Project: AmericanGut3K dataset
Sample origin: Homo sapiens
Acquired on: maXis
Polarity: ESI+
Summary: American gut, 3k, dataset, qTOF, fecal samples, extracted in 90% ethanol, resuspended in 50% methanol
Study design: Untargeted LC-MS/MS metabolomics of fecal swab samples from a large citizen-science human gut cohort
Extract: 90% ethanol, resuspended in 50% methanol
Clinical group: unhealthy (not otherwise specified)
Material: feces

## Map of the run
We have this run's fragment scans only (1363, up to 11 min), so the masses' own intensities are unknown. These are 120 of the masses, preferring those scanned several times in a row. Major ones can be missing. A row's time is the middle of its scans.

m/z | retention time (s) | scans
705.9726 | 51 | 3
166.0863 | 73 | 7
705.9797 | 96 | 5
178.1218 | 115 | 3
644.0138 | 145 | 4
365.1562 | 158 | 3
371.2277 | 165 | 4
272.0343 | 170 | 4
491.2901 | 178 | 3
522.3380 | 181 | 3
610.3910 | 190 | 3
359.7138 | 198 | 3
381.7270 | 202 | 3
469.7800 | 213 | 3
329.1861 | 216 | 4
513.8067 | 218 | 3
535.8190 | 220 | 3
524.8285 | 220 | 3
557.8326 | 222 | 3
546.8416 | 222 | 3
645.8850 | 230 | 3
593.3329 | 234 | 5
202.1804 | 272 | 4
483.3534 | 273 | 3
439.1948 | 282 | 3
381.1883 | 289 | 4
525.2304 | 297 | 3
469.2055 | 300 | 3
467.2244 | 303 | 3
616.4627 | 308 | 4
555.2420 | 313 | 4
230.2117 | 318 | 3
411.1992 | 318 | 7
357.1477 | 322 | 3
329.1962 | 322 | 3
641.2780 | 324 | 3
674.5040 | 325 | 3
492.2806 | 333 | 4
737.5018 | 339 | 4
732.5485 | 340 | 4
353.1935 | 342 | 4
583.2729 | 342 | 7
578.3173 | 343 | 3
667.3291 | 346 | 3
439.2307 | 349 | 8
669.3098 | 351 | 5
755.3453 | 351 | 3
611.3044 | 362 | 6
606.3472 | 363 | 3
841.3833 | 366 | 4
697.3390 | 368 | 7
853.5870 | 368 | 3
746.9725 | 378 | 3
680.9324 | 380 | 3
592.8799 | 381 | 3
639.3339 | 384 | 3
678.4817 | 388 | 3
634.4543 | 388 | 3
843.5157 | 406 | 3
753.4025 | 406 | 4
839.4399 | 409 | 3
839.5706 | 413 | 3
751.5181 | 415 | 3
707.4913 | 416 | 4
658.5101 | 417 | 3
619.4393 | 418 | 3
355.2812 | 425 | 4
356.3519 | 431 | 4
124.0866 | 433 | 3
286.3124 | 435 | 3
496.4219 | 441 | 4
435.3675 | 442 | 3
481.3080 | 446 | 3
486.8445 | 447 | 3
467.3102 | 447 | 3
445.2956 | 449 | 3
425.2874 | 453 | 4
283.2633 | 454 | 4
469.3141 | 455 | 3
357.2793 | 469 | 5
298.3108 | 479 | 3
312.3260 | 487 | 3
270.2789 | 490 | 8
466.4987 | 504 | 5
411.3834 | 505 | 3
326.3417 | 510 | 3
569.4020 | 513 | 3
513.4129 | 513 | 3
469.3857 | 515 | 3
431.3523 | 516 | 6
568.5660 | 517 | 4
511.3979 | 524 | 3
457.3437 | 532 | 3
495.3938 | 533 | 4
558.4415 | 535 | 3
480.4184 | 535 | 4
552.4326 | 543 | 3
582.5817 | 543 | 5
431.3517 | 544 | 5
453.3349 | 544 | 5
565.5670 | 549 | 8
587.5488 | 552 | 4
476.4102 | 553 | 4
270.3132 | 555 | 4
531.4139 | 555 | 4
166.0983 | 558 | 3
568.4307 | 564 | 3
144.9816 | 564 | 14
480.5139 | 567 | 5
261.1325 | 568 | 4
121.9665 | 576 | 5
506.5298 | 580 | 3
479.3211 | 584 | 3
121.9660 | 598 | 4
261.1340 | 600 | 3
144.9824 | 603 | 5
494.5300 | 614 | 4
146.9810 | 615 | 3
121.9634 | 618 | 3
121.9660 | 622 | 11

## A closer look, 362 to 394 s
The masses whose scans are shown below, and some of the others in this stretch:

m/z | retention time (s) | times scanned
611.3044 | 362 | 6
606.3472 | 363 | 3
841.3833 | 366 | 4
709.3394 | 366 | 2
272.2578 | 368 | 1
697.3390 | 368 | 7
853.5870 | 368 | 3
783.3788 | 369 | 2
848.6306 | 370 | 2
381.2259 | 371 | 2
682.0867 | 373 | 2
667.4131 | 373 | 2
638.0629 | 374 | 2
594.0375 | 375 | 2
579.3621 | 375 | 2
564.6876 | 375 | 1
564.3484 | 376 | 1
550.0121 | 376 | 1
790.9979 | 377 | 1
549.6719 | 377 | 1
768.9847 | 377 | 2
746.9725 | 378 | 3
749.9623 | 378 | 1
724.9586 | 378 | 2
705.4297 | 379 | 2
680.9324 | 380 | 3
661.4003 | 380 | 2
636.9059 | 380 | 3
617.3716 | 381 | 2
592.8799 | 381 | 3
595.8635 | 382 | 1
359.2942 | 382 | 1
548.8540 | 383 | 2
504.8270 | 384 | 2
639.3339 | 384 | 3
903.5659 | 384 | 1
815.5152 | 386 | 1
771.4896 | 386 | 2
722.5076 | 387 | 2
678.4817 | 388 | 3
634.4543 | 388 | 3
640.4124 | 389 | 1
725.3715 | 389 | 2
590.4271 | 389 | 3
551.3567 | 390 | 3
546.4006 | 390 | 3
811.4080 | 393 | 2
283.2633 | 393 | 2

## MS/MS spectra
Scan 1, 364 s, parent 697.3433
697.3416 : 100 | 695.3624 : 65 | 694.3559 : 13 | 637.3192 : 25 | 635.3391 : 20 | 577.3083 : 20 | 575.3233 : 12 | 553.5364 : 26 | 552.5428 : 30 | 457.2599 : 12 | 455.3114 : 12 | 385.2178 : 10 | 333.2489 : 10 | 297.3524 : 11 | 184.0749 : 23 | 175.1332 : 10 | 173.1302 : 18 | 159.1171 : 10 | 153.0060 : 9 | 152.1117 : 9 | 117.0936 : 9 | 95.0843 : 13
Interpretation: Neutral losses: C2H4O2 to 637.3192. By mass alone: 159.1171 C12H15+.

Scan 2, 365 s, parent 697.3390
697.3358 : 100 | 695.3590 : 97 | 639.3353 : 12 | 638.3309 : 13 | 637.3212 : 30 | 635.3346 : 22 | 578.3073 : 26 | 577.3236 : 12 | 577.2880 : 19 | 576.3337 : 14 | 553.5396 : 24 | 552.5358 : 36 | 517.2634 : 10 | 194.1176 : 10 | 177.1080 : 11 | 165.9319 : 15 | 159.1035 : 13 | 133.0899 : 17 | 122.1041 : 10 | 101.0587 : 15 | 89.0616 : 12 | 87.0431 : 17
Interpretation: Tentative composition C33H54NaO14+. This scan alone may not settle the call.

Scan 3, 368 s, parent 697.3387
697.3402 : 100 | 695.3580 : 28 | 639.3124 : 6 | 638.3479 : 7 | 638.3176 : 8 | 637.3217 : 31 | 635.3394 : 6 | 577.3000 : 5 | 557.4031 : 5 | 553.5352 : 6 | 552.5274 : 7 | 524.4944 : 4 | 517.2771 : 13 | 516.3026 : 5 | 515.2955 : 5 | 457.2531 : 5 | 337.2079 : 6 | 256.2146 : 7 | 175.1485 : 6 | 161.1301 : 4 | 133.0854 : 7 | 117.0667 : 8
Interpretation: Neutral losses: C6H12O6 to 517.2771.

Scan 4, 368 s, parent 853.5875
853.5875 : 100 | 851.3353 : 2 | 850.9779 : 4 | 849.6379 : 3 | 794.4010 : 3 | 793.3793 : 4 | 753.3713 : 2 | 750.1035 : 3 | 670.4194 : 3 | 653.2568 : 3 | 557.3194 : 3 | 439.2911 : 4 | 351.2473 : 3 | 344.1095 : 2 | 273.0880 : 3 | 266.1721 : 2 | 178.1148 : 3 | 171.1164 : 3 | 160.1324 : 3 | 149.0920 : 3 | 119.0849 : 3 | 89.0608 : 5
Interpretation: Tentative composition C42H86NaO15+. This ion alone may not settle the call.

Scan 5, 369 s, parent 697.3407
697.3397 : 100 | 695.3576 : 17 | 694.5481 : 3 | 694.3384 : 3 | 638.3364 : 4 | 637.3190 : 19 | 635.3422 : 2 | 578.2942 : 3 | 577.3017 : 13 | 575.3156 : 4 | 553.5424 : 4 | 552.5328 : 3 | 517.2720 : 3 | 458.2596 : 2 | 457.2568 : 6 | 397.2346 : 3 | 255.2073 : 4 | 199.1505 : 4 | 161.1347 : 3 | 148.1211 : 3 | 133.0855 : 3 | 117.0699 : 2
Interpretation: Tentative composition C33H54NaO14+.
Peaks:
- 117.0699: C9H9+
- 133.0855: C6H13O3+
- 397.2346: C23H34NaO4+
- 457.2568: C25H38NaO6+
- 575.3156: C30H48NaO9+
- 577.3017: C31H45O10+
- 578.2942: C27H46O13+•
- 635.3422: C32H52NaO11+ (CH2O3 lost)
- 637.3190: C31H50NaO12+ (C2H4O2 lost)
- 697.3397: C33H54NaO14+ (precursor)

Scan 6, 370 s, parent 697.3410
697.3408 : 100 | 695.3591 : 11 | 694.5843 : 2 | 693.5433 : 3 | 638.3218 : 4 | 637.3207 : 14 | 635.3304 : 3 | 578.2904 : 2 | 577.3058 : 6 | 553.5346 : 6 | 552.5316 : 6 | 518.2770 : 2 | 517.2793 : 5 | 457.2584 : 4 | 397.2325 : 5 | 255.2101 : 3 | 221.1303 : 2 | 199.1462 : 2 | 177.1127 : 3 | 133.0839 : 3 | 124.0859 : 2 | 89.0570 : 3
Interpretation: Tentative composition C33H54NaO14+. This scan alone may not settle the call.

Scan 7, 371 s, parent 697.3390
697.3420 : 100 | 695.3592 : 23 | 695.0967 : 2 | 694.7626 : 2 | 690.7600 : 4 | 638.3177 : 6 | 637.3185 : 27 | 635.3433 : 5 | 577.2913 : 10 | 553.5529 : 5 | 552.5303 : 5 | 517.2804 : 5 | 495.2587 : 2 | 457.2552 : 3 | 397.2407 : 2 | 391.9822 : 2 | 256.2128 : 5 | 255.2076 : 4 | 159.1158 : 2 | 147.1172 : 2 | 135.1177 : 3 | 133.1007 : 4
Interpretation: Tentative composition C33H54NaO14+. This scan alone may not settle the call.

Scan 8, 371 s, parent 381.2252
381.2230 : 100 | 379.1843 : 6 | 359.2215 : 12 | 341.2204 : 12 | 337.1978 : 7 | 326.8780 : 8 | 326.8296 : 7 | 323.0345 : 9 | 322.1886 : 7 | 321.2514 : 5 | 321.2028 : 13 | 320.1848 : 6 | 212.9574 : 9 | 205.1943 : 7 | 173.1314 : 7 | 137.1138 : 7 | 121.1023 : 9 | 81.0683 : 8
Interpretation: Tentative composition C19H34NaO6+. This scan alone may not settle the call.

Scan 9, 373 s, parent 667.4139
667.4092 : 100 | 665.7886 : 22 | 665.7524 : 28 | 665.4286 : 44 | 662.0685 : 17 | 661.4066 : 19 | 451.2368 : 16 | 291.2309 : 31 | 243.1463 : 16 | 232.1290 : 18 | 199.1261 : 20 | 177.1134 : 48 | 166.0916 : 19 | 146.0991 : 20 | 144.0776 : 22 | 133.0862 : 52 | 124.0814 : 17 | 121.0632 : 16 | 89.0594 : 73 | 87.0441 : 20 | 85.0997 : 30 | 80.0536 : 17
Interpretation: By mass alone: 133.0862 C6H13O3+, 89.0594 C4H9O2+, 87.0441 C4H7O2+.

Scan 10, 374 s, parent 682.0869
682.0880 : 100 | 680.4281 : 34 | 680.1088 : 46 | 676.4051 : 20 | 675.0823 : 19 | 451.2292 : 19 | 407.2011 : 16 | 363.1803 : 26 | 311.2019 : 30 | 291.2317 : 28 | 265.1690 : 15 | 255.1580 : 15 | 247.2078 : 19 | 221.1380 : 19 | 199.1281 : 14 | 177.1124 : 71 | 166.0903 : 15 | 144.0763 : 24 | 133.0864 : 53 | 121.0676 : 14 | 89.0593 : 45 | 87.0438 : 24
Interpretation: By mass alone: 133.0864 C6H13O3+, 89.0593 C4H9O2+, 87.0438 C4H7O2+.

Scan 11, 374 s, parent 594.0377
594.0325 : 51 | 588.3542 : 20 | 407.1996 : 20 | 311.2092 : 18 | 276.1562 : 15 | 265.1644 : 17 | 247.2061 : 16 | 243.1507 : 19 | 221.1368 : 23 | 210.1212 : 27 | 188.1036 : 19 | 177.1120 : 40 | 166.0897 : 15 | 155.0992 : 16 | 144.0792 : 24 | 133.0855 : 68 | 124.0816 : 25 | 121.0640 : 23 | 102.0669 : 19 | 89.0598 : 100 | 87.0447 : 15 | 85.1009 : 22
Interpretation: By mass alone: 89.0598 C4H9O2+, 87.0447 C4H7O2+, 85.1009 C6H13+.

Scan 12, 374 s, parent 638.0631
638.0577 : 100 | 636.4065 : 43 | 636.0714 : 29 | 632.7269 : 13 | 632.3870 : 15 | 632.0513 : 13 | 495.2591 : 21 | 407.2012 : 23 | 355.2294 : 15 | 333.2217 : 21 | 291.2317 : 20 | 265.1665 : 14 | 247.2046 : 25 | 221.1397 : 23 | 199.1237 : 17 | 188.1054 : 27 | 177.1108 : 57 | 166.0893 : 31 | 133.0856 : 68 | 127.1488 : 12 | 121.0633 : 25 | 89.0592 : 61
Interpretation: By mass alone: 127.1488 C9H19+, 89.0592 C4H9O2+.

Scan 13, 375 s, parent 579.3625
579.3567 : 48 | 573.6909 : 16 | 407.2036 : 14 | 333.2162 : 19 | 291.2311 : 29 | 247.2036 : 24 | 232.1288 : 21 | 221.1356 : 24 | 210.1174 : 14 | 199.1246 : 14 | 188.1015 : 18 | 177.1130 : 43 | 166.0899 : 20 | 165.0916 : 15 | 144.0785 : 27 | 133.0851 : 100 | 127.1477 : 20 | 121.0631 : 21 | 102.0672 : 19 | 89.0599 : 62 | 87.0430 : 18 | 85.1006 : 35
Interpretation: By mass alone: 165.0916 C10H13O2+, 127.1477 C9H19+, 89.0599 C4H9O2+, 87.0430 C4H7O2+, 85.1006 C6H13+.

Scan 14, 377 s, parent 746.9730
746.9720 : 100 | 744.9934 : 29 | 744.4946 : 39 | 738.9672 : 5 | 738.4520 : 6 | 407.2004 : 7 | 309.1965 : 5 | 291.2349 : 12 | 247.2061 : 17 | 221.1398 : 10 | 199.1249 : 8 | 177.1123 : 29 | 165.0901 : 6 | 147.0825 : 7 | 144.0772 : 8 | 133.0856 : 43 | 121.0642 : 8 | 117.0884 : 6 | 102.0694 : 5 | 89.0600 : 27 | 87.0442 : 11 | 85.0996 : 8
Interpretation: By mass alone: 89.0600 C4H9O2+, 87.0442 C4H7O2+.

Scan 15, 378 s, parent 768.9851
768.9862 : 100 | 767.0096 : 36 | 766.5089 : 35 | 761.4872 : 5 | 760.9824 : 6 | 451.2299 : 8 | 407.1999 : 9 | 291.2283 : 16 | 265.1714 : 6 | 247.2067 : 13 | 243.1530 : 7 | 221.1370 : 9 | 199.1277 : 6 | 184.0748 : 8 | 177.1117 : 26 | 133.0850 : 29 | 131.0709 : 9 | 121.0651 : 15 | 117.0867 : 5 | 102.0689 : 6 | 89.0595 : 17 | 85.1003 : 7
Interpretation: By mass alone: 131.0709 C6H11O3+, 121.0651 C8H9O+, 89.0595 C4H9O2+, 85.1003 C6H13+.

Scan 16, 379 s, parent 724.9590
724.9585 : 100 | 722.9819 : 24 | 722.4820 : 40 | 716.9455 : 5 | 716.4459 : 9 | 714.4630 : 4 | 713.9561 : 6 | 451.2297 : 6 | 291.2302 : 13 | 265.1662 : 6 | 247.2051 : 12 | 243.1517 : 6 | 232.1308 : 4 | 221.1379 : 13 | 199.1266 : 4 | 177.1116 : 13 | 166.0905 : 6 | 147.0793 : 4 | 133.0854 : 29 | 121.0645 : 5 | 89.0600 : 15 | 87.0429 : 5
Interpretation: By mass alone: 89.0600 C4H9O2+, 87.0429 C4H7O2+.

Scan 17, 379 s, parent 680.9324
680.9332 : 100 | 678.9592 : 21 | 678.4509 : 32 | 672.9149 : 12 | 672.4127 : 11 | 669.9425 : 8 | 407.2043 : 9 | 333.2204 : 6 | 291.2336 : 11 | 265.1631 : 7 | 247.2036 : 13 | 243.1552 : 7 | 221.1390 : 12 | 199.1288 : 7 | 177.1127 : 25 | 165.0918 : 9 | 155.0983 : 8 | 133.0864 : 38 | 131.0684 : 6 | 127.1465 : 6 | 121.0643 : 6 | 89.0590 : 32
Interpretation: By mass alone: 133.0864 C6H13O3+, 89.0590 C4H9O2+.

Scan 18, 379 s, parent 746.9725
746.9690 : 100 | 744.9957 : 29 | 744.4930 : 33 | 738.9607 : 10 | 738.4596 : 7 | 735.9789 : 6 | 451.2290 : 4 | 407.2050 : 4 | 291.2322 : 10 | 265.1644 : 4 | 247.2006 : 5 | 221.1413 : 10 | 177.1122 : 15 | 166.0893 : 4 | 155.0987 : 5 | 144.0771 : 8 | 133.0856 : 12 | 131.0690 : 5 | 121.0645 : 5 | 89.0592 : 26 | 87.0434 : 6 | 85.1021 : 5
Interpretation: By mass alone: 89.0592 C4H9O2+, 87.0434 C4H7O2+.

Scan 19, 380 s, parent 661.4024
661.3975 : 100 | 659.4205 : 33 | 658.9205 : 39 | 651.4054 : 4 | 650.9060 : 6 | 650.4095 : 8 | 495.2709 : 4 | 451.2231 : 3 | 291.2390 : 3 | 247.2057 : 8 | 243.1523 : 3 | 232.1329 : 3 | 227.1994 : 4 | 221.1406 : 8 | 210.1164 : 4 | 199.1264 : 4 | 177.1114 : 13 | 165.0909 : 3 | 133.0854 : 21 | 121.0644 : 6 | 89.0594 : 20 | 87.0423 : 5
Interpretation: Tentative composition C30H61O15+.

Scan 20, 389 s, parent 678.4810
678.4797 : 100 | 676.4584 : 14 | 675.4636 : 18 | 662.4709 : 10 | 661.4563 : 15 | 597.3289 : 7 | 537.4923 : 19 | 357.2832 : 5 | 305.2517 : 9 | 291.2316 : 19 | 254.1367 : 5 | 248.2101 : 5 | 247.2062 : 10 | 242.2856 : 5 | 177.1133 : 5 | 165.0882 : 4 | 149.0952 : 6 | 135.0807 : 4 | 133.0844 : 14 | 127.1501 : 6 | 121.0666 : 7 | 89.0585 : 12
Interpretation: Composition C35H68NO11+; not identified further. This scan alone may not settle the call.

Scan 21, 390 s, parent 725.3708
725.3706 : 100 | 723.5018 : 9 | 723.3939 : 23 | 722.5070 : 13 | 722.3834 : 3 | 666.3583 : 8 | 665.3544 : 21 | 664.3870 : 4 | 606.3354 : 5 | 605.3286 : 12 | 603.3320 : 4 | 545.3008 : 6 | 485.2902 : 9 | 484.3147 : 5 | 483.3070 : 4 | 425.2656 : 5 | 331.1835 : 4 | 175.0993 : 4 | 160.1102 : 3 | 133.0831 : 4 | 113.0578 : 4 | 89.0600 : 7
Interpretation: Tentative composition C35H58NaO14+. This scan alone may not settle the call.

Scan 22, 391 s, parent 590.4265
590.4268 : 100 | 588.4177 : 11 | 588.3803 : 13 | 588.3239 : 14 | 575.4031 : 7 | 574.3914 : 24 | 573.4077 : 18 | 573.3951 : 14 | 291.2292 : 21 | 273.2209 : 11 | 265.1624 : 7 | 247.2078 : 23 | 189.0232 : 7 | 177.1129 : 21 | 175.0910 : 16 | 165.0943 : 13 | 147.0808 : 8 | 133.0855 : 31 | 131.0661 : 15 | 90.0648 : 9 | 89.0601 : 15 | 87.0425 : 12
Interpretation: Composition C31H60NO9+; not identified further.

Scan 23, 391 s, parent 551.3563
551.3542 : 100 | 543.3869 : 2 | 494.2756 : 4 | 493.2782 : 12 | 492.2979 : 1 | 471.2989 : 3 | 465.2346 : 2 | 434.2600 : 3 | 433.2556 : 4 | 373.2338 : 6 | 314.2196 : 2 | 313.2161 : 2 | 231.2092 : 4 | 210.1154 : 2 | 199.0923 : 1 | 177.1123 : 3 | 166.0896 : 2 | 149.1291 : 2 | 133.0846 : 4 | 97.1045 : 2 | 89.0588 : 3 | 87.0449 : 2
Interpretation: By mass alone: 89.0588 C4H9O2+.

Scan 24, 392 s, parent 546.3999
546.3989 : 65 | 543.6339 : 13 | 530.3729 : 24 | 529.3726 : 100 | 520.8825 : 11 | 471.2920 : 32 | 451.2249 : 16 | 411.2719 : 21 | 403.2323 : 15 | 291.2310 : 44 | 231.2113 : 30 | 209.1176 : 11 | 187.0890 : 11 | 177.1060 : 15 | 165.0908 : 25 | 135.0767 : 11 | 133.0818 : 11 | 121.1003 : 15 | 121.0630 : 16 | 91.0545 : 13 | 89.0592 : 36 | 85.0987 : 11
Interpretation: Tentative composition C29H56NO8+.
Peaks:
- 91.0545: C7H7+
- 121.1003: C9H13+
- 165.0908: C10H13O2+
- 209.1176: C12H17O3+
- 231.2113: C17H27+
- 291.2310: C19H31O2+
- 403.2323: C20H35O8+
- 529.3726: C29H53O8+ (NH3 lost)
Candidates for C29H52O8 [M+NH4]+, with the chance of each:
- CCCCCCCCCc1ccc(OCCOCCOCCOCCOCCOCCOCCO)cc1 0.20
- CCCCCCCCOCCOCCOCCOCCOCCOCCOCCOCc1ccccc1 0.06
- CCCCCCCCCOCCOCCOCCOCCOCCOCCOCCOc1ccccc1 0.04
- other 0.70

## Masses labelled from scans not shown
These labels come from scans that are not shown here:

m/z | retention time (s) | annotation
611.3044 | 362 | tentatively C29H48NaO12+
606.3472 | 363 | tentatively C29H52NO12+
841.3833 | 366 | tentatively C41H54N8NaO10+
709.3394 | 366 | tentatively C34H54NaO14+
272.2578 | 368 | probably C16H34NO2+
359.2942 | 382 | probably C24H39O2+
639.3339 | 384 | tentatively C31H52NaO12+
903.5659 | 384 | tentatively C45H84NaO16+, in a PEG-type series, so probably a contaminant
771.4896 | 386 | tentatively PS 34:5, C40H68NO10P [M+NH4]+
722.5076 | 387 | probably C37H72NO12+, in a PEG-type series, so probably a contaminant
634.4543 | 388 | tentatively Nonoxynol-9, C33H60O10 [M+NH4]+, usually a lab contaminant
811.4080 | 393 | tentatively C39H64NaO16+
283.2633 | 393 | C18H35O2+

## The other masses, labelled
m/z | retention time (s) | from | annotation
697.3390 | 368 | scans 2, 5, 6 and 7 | tentatively C33H54NaO14+
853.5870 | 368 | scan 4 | tentatively C42H86NaO15+
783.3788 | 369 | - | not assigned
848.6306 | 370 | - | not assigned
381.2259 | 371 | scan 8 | tentatively C19H34NaO6+
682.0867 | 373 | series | probably a PEG-type polymer or detergent, in a series 44.026 Da apart in neutral mass
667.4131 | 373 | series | probably a PEG-type polymer or detergent, in a series 44.026 Da apart in neutral mass
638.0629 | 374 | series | probably a PEG-type polymer or detergent, in a series 44.026 Da apart in neutral mass
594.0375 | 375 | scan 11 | not assigned
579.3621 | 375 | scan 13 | not assigned
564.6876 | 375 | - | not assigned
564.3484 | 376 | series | probably a PEG-type polymer or detergent, in a series 44.026 Da apart in neutral mass
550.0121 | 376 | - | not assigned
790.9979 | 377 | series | probably a PEG-type polymer or detergent, in a series 44.026 Da apart in neutral mass
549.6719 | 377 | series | probably a PEG-type polymer or detergent, in a series 44.026 Da apart in neutral mass
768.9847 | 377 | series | probably a PEG-type polymer or detergent, in a series 44.026 Da apart in neutral mass
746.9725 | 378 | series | probably a PEG-type polymer or detergent, in a series 44.026 Da apart in neutral mass
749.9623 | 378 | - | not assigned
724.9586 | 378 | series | probably a PEG-type polymer or detergent, in a series 44.026 Da apart in neutral mass
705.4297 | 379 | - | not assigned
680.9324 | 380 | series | probably a PEG-type polymer or detergent, in a series 44.026 Da apart in neutral mass
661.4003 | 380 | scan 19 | tentatively C30H61O15+
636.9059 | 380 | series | probably a PEG-type polymer or detergent, in a series 44.026 Da apart in neutral mass
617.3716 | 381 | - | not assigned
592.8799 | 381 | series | probably a PEG-type polymer or detergent, in a series 44.026 Da apart in neutral mass
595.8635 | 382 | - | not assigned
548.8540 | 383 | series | probably a PEG-type polymer or detergent, in a series 44.026 Da apart in neutral mass
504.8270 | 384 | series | probably a PEG-type polymer or detergent, in a series 44.026 Da apart in neutral mass
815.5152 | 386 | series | probably a PEG-type polymer or detergent, in a series 44.026 Da apart in neutral mass
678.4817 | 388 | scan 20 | probably C35H68NO11+, in a PEG-type series, so probably a contaminant
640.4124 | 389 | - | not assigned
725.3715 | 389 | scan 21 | tentatively C35H58NaO14+
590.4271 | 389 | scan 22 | probably C31H60NO9+, in a PEG-type series, so probably a contaminant
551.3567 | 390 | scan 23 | not assigned
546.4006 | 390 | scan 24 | tentatively C29H56NO8+, in a PEG-type series, so probably a contaminant